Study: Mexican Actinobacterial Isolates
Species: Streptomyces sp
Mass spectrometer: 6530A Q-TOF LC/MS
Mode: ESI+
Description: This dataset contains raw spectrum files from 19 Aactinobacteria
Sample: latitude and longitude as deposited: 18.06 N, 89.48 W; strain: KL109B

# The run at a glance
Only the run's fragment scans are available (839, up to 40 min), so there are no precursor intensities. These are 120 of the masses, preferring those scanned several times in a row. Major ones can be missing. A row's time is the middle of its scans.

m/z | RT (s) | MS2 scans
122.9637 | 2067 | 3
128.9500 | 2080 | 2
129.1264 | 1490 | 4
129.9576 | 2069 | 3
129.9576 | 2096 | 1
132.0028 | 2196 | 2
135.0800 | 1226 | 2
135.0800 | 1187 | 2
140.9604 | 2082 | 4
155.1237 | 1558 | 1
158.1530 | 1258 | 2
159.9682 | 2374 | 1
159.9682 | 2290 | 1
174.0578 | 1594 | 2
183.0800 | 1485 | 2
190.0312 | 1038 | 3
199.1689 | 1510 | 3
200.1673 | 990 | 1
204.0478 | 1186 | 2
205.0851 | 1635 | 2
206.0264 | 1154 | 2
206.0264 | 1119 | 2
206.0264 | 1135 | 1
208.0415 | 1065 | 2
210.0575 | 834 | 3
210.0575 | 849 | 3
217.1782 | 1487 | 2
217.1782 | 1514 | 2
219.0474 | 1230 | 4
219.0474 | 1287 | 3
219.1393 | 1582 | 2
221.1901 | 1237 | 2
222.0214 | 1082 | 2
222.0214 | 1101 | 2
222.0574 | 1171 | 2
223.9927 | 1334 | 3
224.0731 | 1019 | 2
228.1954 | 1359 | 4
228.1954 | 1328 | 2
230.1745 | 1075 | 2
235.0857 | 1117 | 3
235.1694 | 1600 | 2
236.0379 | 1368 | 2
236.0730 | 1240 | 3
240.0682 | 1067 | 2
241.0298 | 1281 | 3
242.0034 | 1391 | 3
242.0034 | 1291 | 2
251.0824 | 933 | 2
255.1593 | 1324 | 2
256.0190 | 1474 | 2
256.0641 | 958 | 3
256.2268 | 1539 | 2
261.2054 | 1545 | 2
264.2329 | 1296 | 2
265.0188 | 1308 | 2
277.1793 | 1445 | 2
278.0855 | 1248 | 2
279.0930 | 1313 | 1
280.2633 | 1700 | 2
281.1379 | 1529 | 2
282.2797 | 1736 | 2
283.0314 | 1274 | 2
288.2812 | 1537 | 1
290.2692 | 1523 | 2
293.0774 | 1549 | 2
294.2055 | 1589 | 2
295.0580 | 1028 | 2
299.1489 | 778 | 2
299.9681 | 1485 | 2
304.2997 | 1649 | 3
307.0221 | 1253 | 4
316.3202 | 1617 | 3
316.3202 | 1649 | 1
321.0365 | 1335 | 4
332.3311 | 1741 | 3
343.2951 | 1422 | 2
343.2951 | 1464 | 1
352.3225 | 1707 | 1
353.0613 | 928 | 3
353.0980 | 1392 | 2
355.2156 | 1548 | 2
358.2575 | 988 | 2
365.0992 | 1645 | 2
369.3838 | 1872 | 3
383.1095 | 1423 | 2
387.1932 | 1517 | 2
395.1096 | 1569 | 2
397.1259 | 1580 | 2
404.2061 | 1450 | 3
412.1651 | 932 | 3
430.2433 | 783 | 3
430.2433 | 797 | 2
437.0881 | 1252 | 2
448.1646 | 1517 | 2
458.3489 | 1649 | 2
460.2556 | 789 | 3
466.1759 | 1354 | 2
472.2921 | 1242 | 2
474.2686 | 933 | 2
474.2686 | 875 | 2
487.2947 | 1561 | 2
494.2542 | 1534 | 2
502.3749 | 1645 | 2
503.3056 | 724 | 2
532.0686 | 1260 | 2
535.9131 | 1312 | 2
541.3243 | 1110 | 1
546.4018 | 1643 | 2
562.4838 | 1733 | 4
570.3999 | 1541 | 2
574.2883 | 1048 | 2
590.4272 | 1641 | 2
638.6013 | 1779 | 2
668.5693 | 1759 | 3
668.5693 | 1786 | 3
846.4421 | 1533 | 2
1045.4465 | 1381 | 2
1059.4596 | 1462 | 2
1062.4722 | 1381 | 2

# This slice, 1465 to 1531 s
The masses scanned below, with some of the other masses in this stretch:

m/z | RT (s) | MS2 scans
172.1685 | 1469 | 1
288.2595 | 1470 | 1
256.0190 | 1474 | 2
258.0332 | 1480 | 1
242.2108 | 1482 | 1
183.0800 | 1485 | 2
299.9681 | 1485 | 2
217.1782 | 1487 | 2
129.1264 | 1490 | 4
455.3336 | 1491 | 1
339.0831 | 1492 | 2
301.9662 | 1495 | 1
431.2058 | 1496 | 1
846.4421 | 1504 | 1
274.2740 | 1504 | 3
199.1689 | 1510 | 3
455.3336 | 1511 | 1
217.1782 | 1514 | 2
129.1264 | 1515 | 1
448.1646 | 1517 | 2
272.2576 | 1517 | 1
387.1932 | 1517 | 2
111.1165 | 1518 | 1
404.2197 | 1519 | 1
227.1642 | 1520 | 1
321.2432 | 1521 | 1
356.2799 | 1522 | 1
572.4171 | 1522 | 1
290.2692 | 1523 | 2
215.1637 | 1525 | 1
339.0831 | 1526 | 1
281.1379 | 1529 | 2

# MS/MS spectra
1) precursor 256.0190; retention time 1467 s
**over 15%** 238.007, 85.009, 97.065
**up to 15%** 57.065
Neutral losses: H2O to 238.007. Tentative formulas, best first: C11H11ClNO2S+, score 0.56. The first would be C11H10ClNO2S as [M+H]+. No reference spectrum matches.

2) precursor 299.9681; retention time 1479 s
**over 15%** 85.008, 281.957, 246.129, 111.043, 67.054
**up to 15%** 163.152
Neutral losses: H2O to 281.957. Tentative formulas, best first: C6H8NO9P2+, score 0.15. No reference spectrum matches.

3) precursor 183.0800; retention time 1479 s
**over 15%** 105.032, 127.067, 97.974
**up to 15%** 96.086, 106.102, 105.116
Neutral losses: C6H6 to 105.032. Tentatively Benzophenone, O=C(c1ccccc1)c1ccccc1 (C13H10O, [M+H]+). (p = 0.56).
Ranked candidates for C13H10O [M+H]+: Benzophenone, O=C(c1ccccc1)c1ccccc1 56%; other 44%

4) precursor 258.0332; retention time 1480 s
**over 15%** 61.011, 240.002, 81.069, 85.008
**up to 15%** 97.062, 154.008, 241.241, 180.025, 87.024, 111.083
Tentative formulas, best first: C11H13ClNO2S+, score 0.20. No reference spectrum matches.

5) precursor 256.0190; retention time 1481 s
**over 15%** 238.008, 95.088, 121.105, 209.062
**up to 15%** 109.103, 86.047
Neutral losses: H2O to 238.008. Tentative formulas, best first: C8H6N3O7+, score 0.53; C6H11NO8P+, score 0.18. The first would be C8H5N3O7 as [M+H]+. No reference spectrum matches.

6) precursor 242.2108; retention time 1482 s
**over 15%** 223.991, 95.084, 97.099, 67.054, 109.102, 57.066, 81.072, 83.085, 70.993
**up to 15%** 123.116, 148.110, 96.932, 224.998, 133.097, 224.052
Ion formula C14H28NO2+; adduct and structure open. (p = 0.90)

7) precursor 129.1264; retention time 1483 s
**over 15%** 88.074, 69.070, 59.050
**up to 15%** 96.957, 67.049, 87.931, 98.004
Ion formula C8H17O+; adduct and structure open. A better scan would help confirm this. Some main peaks are unassigned, so the spectrum may be mixed.

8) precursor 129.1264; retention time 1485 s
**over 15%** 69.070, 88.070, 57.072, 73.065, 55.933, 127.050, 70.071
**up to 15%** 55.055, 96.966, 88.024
Best ion formula, uncertain: C8H17O+. (p = 0.66)

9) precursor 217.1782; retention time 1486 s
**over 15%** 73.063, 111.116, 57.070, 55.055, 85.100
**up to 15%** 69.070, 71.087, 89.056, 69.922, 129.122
Peaks explained: 111.116 C8H15+, 73.063 C4H9O+. Ion C12H25O3+, likely [M+H]+ of C12H24O3; structure open. (p = 0.86).
Ranked candidates for C12H24O3 [M+H]+: CC(C)C(=O)OCC(C)(C)C(O)C(C)C 27%; (1-hydroxy-2,2,4-trimethylpentan-3-yl) 2-methylpropanoate, CC(C)C(=O)OC(C(C)C)C(C)(C)CO 7%; 3-hydroxy-2,4,4-trimethylpentyl 2-methylpropanoate, CC(C)C(=O)OCC(C)C(O)C(C)(C)C 3%; CC(C)C(=O)OC(C(C)CO)C(C)(C)C 3%; other 60%

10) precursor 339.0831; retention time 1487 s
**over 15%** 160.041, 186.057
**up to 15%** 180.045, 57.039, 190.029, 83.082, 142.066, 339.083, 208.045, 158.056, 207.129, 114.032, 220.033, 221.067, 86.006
Ion C15H19N2O3S2+, likely [M+H]+ of C15H18N2O3S2; structure open. A better scan would help confirm this. (p = 0.88)

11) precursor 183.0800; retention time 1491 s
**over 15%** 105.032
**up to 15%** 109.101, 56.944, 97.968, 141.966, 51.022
Neutral losses: C6H6 to 105.032. Assigned product ions: 105.032 C7H5O+, 51.022 C4H3+. Tentatively Benzophenone, O=C(c1ccccc1)c1ccccc1 (C13H10O, [M+H]+). (p = 0.69). Likely class: Benzene and substituted derivatives.
Ranked candidates for C13H10O [M+H]+: Benzophenone, O=C(c1ccccc1)c1ccccc1 69%; 1-phenylhepta-2,4-diyn-1-one, CCC#CC#CC(=O)c1ccccc1 6%; 2-cyclopenta-2,4-dien-1-ylidene-1-phenylethanone, O=C(C=C1C=CC=C1)c1ccccc1 5%; C=C1C=CC=C1C(=O)c1ccccc1 (in silico) 3%; other 17%

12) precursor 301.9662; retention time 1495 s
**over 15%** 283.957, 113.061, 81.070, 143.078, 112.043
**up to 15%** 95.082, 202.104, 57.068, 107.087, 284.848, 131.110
Neutral losses: H2O to 283.957. By mass alone: 57.068 C4H9+. Tentative formulas, best first: C10H9BrNO5+, score 0.10. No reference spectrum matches.

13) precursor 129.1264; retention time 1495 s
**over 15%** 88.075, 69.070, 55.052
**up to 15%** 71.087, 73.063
Ion formula C8H17O+; adduct and structure open. A better scan would help confirm this. Some main peaks are unassigned, so the spectrum may be mixed.

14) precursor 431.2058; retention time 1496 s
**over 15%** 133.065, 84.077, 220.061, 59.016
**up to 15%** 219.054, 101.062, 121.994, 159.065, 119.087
Ion C24H31O7+, likely [M+H]+ of C24H30O7; structure open. A better scan would help confirm this. (p = 0.82)

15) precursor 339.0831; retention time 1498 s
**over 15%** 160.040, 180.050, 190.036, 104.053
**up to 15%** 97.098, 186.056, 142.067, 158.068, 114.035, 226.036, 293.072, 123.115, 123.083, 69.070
[M+H]+ of C15H18N2O3S2; probably Pyochelin Methyl Ester, COC(=O)C1CSC(C2CSC(c3ccccc3O)=N2)N1C or a near isomer. A better scan would help confirm this. (p = 0.73).
Ranked candidates for C15H18N2O3S2 [M+H]+: Pyochelin Methyl Ester, COC(=O)C1CSC(C2CSC(c3ccccc3O)=N2)N1C 24%; Thiazostatin B, CN1C(C2CSC(c3ccccc3O)=N2)SCC1(C)C(=O)O 16%; other 60%

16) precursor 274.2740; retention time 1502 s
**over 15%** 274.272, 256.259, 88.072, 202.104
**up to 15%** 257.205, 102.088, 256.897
Ion formula C16H36NO2+; adduct and structure open.

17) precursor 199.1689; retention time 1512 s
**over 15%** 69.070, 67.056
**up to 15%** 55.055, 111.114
Fragment formulas: 69.070 C5H9+, 67.056 C5H7+, 55.055 C4H7+. Ion C12H23O2+, likely [M+H]+ of C12H22O2; structure open. (p = 0.71).
Ranked candidates for C12H22O2 [M+H]+: Citronellyloxyacetaldehyde, CC(C)=CCCC(C)CCOCC=O 15%; Citronellyl acetate, CC(=O)OCCC(C)CCC=C(C)C 4%; other 81%

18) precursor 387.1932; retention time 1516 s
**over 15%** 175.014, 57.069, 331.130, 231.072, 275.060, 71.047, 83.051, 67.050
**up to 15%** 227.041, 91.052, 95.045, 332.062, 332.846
Neutral losses: C4H8 to 331.130. Fragments: 331.130 C17H19N2O5+, 91.052 C7H7+, 83.051 C5H7O+, 57.069 C4H9+. Best ion formula, uncertain: C21H27N2O5+. (p = 0.75)

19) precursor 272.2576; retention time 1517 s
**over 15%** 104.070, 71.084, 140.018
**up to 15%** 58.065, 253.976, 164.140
By mass alone: 104.070 C4H10NO2+, 71.084 C5H11+, 58.065 C3H8N+. Tentative formulas, best first: C16H34NO2+, score 0.41. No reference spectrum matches.

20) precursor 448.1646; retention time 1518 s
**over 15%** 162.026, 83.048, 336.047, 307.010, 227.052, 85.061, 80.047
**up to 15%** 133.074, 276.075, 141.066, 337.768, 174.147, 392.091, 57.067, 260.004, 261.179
Tentative formulas, best first: C21H27N3O6P+, score 0.09. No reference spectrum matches.

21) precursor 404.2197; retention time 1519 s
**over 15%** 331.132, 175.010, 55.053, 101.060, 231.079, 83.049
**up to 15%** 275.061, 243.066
Reads as metal adduct ion. (p = 0.57)

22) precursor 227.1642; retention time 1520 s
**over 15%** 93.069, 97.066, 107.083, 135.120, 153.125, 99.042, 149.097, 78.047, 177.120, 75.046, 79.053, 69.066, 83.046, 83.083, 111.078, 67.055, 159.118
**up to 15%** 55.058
[M+H]+ of C13H22O3; a weak lead is Methyl dihydrojasmonate, CCCCCC1C(=O)CCC1CC(=O)OC or something close to it. Some main peaks are unassigned, so the spectrum may be mixed.

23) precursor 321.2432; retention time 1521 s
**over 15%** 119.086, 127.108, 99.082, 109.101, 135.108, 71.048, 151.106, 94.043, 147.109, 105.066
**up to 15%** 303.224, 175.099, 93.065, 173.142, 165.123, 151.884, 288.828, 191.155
Fragment formulas: 119.086 C9H11+, 109.101 C8H13+, 99.082 C6H11O+, 71.048 C4H7O+. Best ion formula, uncertain: C20H33O3+. (p = 0.68)

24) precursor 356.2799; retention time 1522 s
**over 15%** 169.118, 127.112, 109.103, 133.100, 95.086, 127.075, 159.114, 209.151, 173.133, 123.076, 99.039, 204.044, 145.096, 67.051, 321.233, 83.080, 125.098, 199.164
Best ion formula, uncertain: C20H38NO4+. Some main peaks are unassigned, so the spectrum may be mixed.

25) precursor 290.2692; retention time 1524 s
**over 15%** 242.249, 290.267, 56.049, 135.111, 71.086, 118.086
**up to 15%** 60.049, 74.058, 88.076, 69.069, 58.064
Ion C16H36NO3+, likely [M+H]+ of C16H35NO3; structure open. (p = 0.71).
Ranked candidates for C16H35NO3 [M+H]+: N,N-bis(2-hydroxyethyl)dodecan-1-amine oxide, CCCCCCCCCCCC[N+]([O-])(CCO)CCO 35%; other 65%

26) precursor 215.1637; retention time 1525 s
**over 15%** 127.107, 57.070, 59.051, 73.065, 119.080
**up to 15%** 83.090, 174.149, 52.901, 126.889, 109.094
Ion formula C12H23O3+; adduct and structure open. A better scan would help confirm this. (p = 0.94)

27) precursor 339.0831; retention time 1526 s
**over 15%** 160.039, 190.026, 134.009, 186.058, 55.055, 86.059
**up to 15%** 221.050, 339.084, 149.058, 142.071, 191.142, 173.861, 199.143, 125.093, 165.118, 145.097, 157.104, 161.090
Tentatively Pyochelin Methyl Ester, COC(=O)C1CSC(C2CSC(c3ccccc3O)=N2)N1C (C15H18N2O3S2, [M+H]+). (p = 0.57).
Ranked candidates for C15H18N2O3S2 [M+H]+: Pyochelin Methyl Ester, COC(=O)C1CSC(C2CSC(c3ccccc3O)=N2)N1C 57%; Thiazostatin B, CN1C(C2CSC(c3ccccc3O)=N2)SCC1(C)C(=O)O 14%; CCN1C(C(=O)O)CSC1C1CSC(c2ccccc2O)=N1 3%; other 26%

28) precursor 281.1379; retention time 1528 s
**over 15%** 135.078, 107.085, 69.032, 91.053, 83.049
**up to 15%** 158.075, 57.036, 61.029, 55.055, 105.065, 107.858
Neutral losses: C6H10O4 to 135.078. Ion formula C15H21O5+; adduct and structure open. (p = 0.99)

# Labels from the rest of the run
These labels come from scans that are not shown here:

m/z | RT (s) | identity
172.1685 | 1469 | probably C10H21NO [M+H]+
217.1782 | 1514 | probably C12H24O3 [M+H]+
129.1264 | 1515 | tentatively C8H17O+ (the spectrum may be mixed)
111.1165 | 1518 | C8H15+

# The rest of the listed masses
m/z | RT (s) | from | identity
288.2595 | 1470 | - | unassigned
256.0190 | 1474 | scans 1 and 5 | unassigned
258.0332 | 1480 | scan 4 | unassigned
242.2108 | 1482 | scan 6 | C14H28NO2+
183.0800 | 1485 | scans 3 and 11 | tentatively Benzophenone, C13H10O [M+H]+, usually a lab contaminant
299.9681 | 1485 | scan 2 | unassigned
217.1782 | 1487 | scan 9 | probably C12H24O3 [M+H]+
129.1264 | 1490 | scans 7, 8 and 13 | probably C8H17O+ (the spectrum may be mixed)
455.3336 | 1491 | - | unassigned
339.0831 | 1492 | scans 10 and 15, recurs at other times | likely Pyochelin Methyl Ester or an isomer, C15H18N2O3S2 [M+H]+ (perhaps background, or a peak's tail)
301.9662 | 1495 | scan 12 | unassigned
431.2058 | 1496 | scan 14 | probably C24H30O7 [M+H]+
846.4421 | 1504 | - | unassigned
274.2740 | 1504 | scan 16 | probably C16H36NO2+
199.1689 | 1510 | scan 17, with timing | probably [M+H-H2O]+ of the molecule that gives 217.1782 (C12H24O3)
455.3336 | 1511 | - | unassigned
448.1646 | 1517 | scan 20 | unassigned
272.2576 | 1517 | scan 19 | unassigned
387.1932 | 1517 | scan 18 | tentatively C21H27N2O5+
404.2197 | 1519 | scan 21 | probably a metal adduct ion
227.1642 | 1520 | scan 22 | tentatively Methyl dihydrojasmonate or an isomer, C13H22O3 [M+H]+ (the spectrum may be mixed)
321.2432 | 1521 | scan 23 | tentatively C20H33O3+
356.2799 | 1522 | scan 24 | tentatively C20H38NO4+ (the spectrum may be mixed)
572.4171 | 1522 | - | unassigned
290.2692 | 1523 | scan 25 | probably C16H35NO3 [M+H]+
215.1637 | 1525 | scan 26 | probably C12H23O3+
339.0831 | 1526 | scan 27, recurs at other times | tentatively Pyochelin Methyl Ester, C15H18N2O3S2 [M+H]+ (perhaps background, or a peak's tail)
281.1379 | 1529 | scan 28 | C15H21O5+

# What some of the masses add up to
- At 1514 s, 2 masses probably come from one molecule, C12H24O3: 217.1782 [M+H]+ and 199.1689 [M+H-H2O]+.